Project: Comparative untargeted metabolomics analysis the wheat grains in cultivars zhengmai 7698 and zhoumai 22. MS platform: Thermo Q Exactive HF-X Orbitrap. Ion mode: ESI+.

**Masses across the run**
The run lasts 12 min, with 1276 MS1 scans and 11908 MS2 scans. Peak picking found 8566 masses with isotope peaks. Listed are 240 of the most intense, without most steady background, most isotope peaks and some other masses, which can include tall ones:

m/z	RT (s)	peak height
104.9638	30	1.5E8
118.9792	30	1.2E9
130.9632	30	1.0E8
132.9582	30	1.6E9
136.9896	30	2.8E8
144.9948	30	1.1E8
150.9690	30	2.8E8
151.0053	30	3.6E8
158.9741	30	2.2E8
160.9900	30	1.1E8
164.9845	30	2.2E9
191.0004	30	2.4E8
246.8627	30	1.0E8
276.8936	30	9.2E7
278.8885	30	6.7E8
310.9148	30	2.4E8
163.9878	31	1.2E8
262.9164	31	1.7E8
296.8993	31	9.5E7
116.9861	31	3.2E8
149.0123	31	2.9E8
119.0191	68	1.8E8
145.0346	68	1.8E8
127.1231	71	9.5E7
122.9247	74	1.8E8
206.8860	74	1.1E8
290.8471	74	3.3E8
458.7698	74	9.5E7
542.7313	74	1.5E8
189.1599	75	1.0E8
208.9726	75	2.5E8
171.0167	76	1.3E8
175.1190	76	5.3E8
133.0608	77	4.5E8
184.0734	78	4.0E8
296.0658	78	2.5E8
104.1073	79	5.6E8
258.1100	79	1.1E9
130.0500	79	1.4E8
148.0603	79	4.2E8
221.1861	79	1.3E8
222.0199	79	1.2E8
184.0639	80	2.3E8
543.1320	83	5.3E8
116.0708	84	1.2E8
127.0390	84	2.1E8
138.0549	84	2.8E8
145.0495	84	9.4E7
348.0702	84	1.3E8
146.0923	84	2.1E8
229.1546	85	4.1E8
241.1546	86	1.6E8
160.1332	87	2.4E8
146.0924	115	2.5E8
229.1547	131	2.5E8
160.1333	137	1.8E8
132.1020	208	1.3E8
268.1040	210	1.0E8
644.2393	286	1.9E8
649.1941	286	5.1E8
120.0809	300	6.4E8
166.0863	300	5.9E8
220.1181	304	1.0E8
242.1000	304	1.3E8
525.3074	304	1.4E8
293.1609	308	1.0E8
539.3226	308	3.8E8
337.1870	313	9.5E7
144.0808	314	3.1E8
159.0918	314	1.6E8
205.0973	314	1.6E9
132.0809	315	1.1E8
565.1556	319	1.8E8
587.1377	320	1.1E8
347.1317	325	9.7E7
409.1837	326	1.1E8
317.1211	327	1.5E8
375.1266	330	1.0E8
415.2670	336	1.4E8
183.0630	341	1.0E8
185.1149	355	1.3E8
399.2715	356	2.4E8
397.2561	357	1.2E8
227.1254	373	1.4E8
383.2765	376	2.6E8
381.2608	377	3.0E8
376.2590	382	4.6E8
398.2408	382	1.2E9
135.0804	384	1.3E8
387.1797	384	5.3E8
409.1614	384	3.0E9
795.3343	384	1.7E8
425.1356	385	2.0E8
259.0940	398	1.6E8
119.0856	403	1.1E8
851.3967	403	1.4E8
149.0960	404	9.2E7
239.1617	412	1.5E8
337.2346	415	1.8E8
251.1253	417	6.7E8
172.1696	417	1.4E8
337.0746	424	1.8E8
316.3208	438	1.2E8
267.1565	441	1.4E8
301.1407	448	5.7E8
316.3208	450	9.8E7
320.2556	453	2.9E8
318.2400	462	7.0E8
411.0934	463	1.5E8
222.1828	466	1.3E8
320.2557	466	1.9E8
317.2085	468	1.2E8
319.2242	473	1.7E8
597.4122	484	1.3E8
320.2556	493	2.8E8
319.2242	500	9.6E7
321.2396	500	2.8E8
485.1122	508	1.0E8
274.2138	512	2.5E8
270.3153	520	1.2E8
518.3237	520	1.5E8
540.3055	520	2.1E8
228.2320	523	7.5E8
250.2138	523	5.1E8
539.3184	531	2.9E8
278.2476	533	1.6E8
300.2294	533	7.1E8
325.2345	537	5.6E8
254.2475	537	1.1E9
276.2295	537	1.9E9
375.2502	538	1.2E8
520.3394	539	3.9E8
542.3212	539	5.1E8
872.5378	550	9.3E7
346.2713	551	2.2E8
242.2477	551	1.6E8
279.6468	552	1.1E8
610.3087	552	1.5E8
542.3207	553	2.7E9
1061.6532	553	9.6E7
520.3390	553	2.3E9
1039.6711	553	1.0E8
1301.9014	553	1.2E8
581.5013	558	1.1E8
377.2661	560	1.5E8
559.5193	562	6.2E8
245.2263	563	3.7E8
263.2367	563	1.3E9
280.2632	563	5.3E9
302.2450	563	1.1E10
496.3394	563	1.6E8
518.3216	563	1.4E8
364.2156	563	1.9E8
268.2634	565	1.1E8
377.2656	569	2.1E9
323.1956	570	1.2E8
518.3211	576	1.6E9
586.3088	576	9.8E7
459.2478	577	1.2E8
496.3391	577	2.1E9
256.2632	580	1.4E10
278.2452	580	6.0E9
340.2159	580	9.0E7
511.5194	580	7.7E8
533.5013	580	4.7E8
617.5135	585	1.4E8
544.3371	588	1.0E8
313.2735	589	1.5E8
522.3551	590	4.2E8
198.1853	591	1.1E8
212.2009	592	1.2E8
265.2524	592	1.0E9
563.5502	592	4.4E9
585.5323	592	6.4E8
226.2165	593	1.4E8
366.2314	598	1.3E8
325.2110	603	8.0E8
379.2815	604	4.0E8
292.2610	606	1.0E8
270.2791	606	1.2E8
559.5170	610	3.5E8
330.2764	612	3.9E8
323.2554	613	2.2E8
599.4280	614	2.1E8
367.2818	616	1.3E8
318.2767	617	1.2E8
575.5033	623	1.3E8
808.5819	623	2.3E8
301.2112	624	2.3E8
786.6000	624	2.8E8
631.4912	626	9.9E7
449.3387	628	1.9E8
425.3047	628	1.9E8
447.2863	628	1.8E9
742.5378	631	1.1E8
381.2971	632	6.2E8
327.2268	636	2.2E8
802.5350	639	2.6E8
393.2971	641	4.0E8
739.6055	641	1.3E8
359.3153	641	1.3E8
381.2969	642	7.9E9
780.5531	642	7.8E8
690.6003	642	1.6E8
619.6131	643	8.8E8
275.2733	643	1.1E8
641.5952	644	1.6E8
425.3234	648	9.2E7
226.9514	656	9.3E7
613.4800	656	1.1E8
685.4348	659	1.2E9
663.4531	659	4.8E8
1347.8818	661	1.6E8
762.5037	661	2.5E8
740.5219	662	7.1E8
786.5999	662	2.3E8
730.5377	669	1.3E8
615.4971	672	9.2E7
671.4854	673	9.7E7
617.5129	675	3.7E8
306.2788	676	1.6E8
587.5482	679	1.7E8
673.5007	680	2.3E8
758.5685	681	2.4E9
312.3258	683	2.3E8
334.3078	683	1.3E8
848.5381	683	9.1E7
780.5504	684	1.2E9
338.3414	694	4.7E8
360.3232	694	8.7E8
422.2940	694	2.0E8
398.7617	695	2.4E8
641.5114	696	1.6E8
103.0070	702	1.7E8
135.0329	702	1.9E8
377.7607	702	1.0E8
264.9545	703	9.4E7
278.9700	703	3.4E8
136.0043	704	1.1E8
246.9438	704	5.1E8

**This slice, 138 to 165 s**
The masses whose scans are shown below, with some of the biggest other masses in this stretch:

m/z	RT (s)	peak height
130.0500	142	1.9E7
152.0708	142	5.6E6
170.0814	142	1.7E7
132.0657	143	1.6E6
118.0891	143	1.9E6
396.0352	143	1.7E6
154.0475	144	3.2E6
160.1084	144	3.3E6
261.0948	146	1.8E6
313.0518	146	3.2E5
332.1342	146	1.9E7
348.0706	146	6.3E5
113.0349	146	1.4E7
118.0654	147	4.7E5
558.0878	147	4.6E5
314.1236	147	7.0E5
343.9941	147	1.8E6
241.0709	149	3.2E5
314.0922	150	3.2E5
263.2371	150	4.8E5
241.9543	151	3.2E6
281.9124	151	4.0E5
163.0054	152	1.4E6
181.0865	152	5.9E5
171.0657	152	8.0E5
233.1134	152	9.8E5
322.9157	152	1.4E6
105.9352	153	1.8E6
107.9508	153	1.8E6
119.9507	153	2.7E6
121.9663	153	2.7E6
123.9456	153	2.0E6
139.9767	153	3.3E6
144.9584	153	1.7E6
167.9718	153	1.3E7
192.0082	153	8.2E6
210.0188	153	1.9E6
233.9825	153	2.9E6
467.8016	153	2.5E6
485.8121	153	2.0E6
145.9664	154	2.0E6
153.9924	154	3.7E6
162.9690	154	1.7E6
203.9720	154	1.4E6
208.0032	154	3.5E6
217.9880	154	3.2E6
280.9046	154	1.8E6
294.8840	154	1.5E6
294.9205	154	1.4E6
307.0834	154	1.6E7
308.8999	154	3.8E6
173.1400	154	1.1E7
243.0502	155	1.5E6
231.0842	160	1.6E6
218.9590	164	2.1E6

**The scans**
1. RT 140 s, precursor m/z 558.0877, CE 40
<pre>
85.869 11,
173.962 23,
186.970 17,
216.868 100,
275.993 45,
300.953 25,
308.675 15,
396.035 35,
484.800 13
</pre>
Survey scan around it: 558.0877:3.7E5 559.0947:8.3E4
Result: Likely inorganic or metal-containing ion. Confidence 0.65.

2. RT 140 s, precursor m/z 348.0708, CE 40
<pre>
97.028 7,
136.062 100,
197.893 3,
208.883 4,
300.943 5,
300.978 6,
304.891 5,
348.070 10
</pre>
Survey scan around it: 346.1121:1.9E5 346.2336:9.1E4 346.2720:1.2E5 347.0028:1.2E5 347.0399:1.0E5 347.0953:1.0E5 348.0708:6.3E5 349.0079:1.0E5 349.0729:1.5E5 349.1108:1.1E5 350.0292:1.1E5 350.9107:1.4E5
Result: [M+H]+ of C10H14N5O7P; best candidate, uncertain: adenosine 5'-monophosphate, Nc1ncnc2c1ncn2C1OC(COP(=O)(O)O)C(O)C1O. A better scan would help confirm this. Confidence 0.70.
Candidates for C10H14N5O7P [M+H]+, with the chance of each: adenosine 5'-monophosphate, Nc1ncnc2c1ncn2C1OC(COP(=O)(O)O)C(O)C1O: 0.70 | 2'-Adenylic acid, Nc1ncnc2c1ncn2C1OC(CO)C(O)C1OP(=O)(O)O: 0.05 | other: 0.25

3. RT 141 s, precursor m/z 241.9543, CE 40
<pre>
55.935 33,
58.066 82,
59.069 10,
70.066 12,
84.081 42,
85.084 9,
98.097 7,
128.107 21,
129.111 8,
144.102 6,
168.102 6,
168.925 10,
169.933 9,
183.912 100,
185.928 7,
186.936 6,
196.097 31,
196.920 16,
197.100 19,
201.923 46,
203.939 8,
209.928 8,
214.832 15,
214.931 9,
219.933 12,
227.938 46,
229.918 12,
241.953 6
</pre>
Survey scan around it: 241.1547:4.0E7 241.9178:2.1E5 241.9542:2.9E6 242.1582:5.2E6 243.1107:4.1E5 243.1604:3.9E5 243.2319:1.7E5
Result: Likely iron adduct ion: FeC4H10O6S+. Confidence 0.90. The spectrum may be mixed.

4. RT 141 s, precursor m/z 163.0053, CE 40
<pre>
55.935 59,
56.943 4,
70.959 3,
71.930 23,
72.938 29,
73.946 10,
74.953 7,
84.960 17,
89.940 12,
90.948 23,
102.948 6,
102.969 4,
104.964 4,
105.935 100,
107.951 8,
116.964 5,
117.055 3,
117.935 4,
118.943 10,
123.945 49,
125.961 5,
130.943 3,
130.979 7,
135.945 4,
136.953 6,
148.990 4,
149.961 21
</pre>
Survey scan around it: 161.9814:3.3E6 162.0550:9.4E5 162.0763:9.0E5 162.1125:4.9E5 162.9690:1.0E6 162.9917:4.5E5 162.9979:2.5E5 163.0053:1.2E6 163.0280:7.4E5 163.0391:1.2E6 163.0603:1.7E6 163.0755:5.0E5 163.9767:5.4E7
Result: Likely inorganic or metal-containing ion. Confidence 0.80. The spectrum may be mixed.

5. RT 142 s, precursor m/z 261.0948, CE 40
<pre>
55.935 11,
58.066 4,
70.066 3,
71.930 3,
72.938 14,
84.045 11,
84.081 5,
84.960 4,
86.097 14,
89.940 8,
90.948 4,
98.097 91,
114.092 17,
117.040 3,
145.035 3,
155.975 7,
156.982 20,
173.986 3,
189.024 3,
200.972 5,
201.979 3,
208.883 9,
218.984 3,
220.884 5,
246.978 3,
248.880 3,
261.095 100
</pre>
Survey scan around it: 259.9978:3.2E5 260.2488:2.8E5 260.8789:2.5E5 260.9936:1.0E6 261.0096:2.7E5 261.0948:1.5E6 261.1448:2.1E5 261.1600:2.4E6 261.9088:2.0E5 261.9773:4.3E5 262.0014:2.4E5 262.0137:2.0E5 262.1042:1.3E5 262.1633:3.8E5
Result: By mass alone: 114.092 C6H12NO+, 98.097 C6H12N+, 86.097 C5H12N+, 84.081 C5H10N+, 84.045 C4H6NO+. The spectrum may be mixed.

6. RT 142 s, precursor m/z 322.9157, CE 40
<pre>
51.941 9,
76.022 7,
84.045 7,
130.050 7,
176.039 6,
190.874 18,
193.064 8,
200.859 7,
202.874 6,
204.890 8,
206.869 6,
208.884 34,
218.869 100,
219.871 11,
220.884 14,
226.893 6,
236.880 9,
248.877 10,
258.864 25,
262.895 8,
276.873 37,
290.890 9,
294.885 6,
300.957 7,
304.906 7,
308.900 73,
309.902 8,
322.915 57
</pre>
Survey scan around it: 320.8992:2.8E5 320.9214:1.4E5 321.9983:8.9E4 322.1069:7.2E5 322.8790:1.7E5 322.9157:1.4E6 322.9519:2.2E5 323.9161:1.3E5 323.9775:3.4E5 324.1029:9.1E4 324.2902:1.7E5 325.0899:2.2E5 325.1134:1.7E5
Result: Likely inorganic or metal-containing ion. Confidence 0.80.

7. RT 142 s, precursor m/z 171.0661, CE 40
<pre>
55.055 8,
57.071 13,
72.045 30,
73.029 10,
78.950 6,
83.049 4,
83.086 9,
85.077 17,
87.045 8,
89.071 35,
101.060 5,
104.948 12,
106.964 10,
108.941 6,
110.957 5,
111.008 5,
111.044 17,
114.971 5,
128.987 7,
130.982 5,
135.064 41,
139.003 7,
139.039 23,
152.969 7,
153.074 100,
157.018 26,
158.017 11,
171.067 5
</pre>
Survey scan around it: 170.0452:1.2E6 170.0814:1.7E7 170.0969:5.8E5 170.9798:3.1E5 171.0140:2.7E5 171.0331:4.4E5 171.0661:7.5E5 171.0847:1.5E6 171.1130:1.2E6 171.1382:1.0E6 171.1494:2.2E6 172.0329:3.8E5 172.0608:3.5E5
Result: By mass alone: 111.044 C6H7O2+, 89.071 C3H9N2O+, 83.086 C6H11+, 73.029 C3H5O2+, 57.071 C4H9+. The spectrum may be mixed.

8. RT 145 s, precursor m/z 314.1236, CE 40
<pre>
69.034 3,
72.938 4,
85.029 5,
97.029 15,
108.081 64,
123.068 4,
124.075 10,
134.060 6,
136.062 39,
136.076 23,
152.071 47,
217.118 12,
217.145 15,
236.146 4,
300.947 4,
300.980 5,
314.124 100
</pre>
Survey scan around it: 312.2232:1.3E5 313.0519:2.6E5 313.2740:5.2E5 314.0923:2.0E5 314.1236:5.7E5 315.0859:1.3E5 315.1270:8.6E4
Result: Assigned product ions: 152.071 C8H10NO2+, 136.076 C8H10NO+, 136.062 C4H10NO4+, 108.081 C7H10N+. Ion formula probably C14H20NO7+. Confidence 0.52.
Candidates for C14H21NO8 [M+H-H2O]+, with the chance of each: Pyridoxine + O-Hex, Cc1ncc(COC2OC(CO)C(O)C(O)C2O)c(CO)c1O: 0.09 | Cc1ncc(COCC2OC(O)C(O)C(O)C2O)c(CO)c1O: 0.05 | other: 0.86

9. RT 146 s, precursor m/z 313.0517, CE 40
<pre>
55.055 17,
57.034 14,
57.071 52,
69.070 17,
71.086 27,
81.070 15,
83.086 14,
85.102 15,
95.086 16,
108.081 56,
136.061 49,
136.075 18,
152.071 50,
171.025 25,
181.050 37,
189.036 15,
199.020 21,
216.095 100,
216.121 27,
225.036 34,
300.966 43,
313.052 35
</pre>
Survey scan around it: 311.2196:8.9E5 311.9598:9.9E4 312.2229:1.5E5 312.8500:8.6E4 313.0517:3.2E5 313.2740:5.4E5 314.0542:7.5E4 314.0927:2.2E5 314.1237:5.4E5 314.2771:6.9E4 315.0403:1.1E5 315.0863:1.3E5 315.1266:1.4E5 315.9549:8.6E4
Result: By mass alone: 108.081 C7H10N+, 71.086 C5H11+, 69.070 C5H9+, 57.071 C4H9+, 55.055 C4H7+. The spectrum may be mixed.

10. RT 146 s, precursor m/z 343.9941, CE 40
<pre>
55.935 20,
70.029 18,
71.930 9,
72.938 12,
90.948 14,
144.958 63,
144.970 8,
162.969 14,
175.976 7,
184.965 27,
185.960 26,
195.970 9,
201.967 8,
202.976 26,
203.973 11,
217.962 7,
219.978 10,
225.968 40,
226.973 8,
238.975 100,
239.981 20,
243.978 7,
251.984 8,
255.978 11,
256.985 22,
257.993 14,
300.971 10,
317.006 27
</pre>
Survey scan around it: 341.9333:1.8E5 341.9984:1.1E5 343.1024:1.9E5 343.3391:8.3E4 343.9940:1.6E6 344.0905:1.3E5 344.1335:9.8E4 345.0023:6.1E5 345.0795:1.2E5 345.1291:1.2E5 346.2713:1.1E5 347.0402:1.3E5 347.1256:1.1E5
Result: Likely inorganic or metal-containing ion. Confidence 0.80.

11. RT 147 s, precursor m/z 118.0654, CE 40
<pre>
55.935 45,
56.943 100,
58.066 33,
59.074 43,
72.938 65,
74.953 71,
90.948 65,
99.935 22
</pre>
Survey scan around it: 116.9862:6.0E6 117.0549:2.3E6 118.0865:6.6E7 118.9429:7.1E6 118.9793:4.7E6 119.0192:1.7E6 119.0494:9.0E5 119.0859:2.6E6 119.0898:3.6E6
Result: Ion formula probably C8H8N+. The call may need more than this one scan. Much of the strong signal is not assigned to this ion. The spectrum may be mixed.

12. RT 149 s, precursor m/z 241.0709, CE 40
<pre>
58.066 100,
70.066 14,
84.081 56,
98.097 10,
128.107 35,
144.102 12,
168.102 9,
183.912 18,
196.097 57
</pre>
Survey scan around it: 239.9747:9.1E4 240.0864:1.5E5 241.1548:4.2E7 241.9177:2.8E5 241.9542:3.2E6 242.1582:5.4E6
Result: By mass alone: 70.066 C4H8N+, 58.066 C3H8N+. The spectrum may be mixed.

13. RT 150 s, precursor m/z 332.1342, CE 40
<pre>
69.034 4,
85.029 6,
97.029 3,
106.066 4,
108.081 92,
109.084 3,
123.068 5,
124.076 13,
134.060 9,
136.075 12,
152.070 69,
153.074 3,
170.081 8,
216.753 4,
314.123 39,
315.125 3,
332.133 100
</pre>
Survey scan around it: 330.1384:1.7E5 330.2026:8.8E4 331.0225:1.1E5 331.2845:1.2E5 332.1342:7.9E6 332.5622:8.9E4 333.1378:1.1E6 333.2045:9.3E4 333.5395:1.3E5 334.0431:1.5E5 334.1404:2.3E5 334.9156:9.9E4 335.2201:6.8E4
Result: Tentatively Pyridoxine + O-Hex, Cc1ncc(COC2OC(CO)C(O)C(O)C2O)c(CO)c1O or a related isomer (C14H21NO8, [M+H]+). Confidence 0.68. Likely class: Pyridines and derivatives.
Candidates for C14H21NO8 [M+H]+, with the chance of each: Pyridoxine + O-Hex, Cc1ncc(COC2OC(CO)C(O)C(O)C2O)c(CO)c1O: 0.24 | Cc1ncc(COCC2OC(O)C(O)C(O)C2O)c(CO)c1O: 0.06 | Cc1ncc(COC2(CO)OC(CO)C(O)C2O)c(CO)c1O: 0.04 | other: 0.66

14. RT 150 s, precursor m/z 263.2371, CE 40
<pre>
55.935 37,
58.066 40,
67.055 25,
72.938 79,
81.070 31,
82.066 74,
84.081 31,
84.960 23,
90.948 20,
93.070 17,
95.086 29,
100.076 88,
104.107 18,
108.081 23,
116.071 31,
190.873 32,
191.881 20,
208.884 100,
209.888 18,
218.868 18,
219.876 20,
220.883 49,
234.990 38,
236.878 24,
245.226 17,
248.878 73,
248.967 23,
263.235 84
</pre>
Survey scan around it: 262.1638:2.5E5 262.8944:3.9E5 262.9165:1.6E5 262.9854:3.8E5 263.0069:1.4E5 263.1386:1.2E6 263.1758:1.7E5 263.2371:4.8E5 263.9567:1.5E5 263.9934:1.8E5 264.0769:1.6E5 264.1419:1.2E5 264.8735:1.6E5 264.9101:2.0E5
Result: By mass alone: 95.086 C7H11+, 93.070 C7H9+, 81.070 C6H9+, 67.055 C5H7+, 58.066 C3H8N+. The spectrum may be mixed.

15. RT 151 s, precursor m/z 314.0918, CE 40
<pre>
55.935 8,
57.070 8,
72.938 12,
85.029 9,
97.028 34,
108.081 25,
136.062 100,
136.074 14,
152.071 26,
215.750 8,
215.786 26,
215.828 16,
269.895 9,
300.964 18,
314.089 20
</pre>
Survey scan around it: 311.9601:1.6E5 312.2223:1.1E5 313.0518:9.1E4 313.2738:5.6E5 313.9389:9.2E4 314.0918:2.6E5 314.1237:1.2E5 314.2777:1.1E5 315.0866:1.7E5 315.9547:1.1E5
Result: Tentatively 5'-Deoxy-5'-(methylsulfinyl)adenosine, C[S+]([O-])CC1OC(n2cnc3c(N)ncnc32)C(O)C1O or a related isomer (C11H15N5O4S, [M+H]+). Confidence 0.62. The spectrum may be mixed.
Candidates for C11H15N5O4S [M+H]+, with the chance of each: 5'-Deoxy-5'-(methylsulfinyl)adenosine, C[S+]([O-])CC1OC(n2cnc3c(N)ncnc32)C(O)C1O: 0.27 | other: 0.73

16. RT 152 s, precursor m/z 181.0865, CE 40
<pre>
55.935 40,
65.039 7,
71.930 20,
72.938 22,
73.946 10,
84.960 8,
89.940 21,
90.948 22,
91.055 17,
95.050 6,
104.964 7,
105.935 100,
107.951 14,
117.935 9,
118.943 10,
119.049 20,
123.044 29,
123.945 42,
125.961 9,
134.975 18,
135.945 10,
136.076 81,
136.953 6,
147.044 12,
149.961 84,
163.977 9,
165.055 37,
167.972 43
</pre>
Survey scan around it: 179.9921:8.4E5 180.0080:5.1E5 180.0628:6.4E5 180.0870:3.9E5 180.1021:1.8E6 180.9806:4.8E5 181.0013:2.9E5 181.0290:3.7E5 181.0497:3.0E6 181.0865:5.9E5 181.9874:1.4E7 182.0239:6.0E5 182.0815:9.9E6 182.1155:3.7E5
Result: By mass alone: 95.050 C6H7O+, 91.055 C7H7+, 65.039 C5H5+. The spectrum may be mixed.

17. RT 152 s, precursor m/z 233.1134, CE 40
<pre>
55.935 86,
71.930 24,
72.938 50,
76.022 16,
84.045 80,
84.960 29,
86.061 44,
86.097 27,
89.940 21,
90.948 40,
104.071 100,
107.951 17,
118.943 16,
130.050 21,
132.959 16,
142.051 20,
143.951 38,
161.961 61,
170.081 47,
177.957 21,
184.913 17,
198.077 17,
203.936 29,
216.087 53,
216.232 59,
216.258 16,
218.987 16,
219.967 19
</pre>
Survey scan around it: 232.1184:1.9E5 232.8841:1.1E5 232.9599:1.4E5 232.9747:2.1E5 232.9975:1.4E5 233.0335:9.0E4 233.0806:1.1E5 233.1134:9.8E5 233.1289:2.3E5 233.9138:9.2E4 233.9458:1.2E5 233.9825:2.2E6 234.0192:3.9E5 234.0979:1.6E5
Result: C9H17N2O5+; most likely C9H16N2O5 as [M+H]+. No structure assigned. Much of the strong signal is not assigned to this ion. The spectrum may be mixed.

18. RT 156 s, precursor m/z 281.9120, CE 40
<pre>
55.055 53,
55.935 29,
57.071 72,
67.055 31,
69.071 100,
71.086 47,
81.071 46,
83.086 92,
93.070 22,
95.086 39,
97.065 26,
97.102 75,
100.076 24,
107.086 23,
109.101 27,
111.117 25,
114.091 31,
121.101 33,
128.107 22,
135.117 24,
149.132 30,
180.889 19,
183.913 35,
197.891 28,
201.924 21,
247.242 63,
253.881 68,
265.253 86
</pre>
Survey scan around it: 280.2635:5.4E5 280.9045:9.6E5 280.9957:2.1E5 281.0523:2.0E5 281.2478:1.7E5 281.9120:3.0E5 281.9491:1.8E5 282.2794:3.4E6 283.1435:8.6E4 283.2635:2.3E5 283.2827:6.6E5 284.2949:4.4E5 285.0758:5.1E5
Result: Neutral losses: C2H4 to 253.881. By mass alone: 81.071 C6H9+, 71.086 C5H11+, 69.071 C5H9+, 57.071 C4H9+, 55.055 C4H7+. The spectrum may be mixed.

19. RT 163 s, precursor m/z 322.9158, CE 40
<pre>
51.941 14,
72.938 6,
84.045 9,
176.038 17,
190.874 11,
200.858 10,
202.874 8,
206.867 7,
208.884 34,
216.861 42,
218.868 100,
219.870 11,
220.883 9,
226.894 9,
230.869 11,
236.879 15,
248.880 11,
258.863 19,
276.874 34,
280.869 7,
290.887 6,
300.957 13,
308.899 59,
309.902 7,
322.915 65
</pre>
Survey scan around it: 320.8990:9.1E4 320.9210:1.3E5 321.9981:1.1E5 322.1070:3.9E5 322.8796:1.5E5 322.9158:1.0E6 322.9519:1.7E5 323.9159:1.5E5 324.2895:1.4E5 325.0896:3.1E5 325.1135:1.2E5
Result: Likely inorganic or metal-containing ion. Confidence 0.80.

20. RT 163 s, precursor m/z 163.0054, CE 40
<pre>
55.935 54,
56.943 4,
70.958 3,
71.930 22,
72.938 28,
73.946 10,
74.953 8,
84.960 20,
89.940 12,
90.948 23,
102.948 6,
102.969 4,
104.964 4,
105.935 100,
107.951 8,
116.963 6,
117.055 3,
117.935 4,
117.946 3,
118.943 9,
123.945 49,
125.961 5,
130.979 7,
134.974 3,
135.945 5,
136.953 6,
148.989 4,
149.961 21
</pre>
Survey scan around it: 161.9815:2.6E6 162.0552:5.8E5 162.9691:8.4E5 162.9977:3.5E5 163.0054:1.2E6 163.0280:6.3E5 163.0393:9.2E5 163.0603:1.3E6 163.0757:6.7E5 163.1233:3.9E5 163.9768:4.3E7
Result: Likely inorganic or metal-containing ion. Confidence 0.80. The spectrum may be mixed.

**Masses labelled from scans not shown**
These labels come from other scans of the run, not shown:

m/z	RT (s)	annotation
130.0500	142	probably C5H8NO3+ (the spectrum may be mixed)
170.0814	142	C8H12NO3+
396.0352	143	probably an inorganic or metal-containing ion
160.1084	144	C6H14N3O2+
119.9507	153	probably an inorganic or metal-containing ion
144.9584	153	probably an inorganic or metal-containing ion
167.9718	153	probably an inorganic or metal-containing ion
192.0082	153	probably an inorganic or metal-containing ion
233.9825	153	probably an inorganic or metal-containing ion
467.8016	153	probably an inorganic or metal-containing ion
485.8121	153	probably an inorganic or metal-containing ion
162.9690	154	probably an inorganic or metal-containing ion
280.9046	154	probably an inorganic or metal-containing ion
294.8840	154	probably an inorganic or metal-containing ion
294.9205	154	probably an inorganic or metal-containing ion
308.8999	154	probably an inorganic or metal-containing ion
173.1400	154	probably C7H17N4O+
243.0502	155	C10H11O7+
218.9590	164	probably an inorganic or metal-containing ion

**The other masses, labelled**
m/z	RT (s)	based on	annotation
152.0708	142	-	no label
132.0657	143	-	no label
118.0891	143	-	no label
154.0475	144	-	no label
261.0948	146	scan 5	no label
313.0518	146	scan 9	no label
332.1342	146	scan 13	tentatively Pyridoxine + O-Hex or an isomer, C14H21NO8 [M+H]+
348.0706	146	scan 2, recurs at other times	tentatively adenosine 5'-monophosphate, C10H14N5O7P [M+H]+ (perhaps background, or a peak's tail)
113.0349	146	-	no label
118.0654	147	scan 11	tentatively C8H8N+ (the spectrum may be mixed)
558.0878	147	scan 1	probably an inorganic or metal-containing ion
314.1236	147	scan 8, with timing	probably [M+H-H2O]+ of the molecule that gives 332.1342 (tentatively Pyridoxine + O-Hex or an isomer)
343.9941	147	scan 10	probably an inorganic or metal-containing ion
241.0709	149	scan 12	no label
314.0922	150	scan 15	tentatively 5'-Deoxy-5'-(methylsulfinyl)adenosine or an isomer, C11H15N5O4S [M+H]+ (the spectrum may be mixed)
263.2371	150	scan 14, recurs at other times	no label (perhaps background, or a peak's tail)
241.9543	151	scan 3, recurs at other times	probably an iron adduct ion (perhaps background, or a peak's tail)
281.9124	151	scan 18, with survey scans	probably an isotope peak of 279.9191
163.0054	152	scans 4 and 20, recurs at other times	probably an inorganic or metal-containing ion (perhaps background, or a peak's tail)
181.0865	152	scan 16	no label
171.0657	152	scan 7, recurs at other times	no label (perhaps background, or a peak's tail)
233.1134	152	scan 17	probably C9H16N2O5 [M+H]+ (the spectrum may be mixed)
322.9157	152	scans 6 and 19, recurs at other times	probably an inorganic or metal-containing ion (perhaps background, or a peak's tail)
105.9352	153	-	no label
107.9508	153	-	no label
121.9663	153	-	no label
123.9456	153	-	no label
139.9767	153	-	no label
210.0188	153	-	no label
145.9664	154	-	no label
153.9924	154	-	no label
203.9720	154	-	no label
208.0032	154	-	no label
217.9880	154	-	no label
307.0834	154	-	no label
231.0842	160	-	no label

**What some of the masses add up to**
- At 146 s, 2 masses probably come from one molecule, tentatively Pyridoxine + O-Hex or an isomer (C14H21NO8): 332.1342 [M+H]+ and 314.1236 [M+H-H2O]+.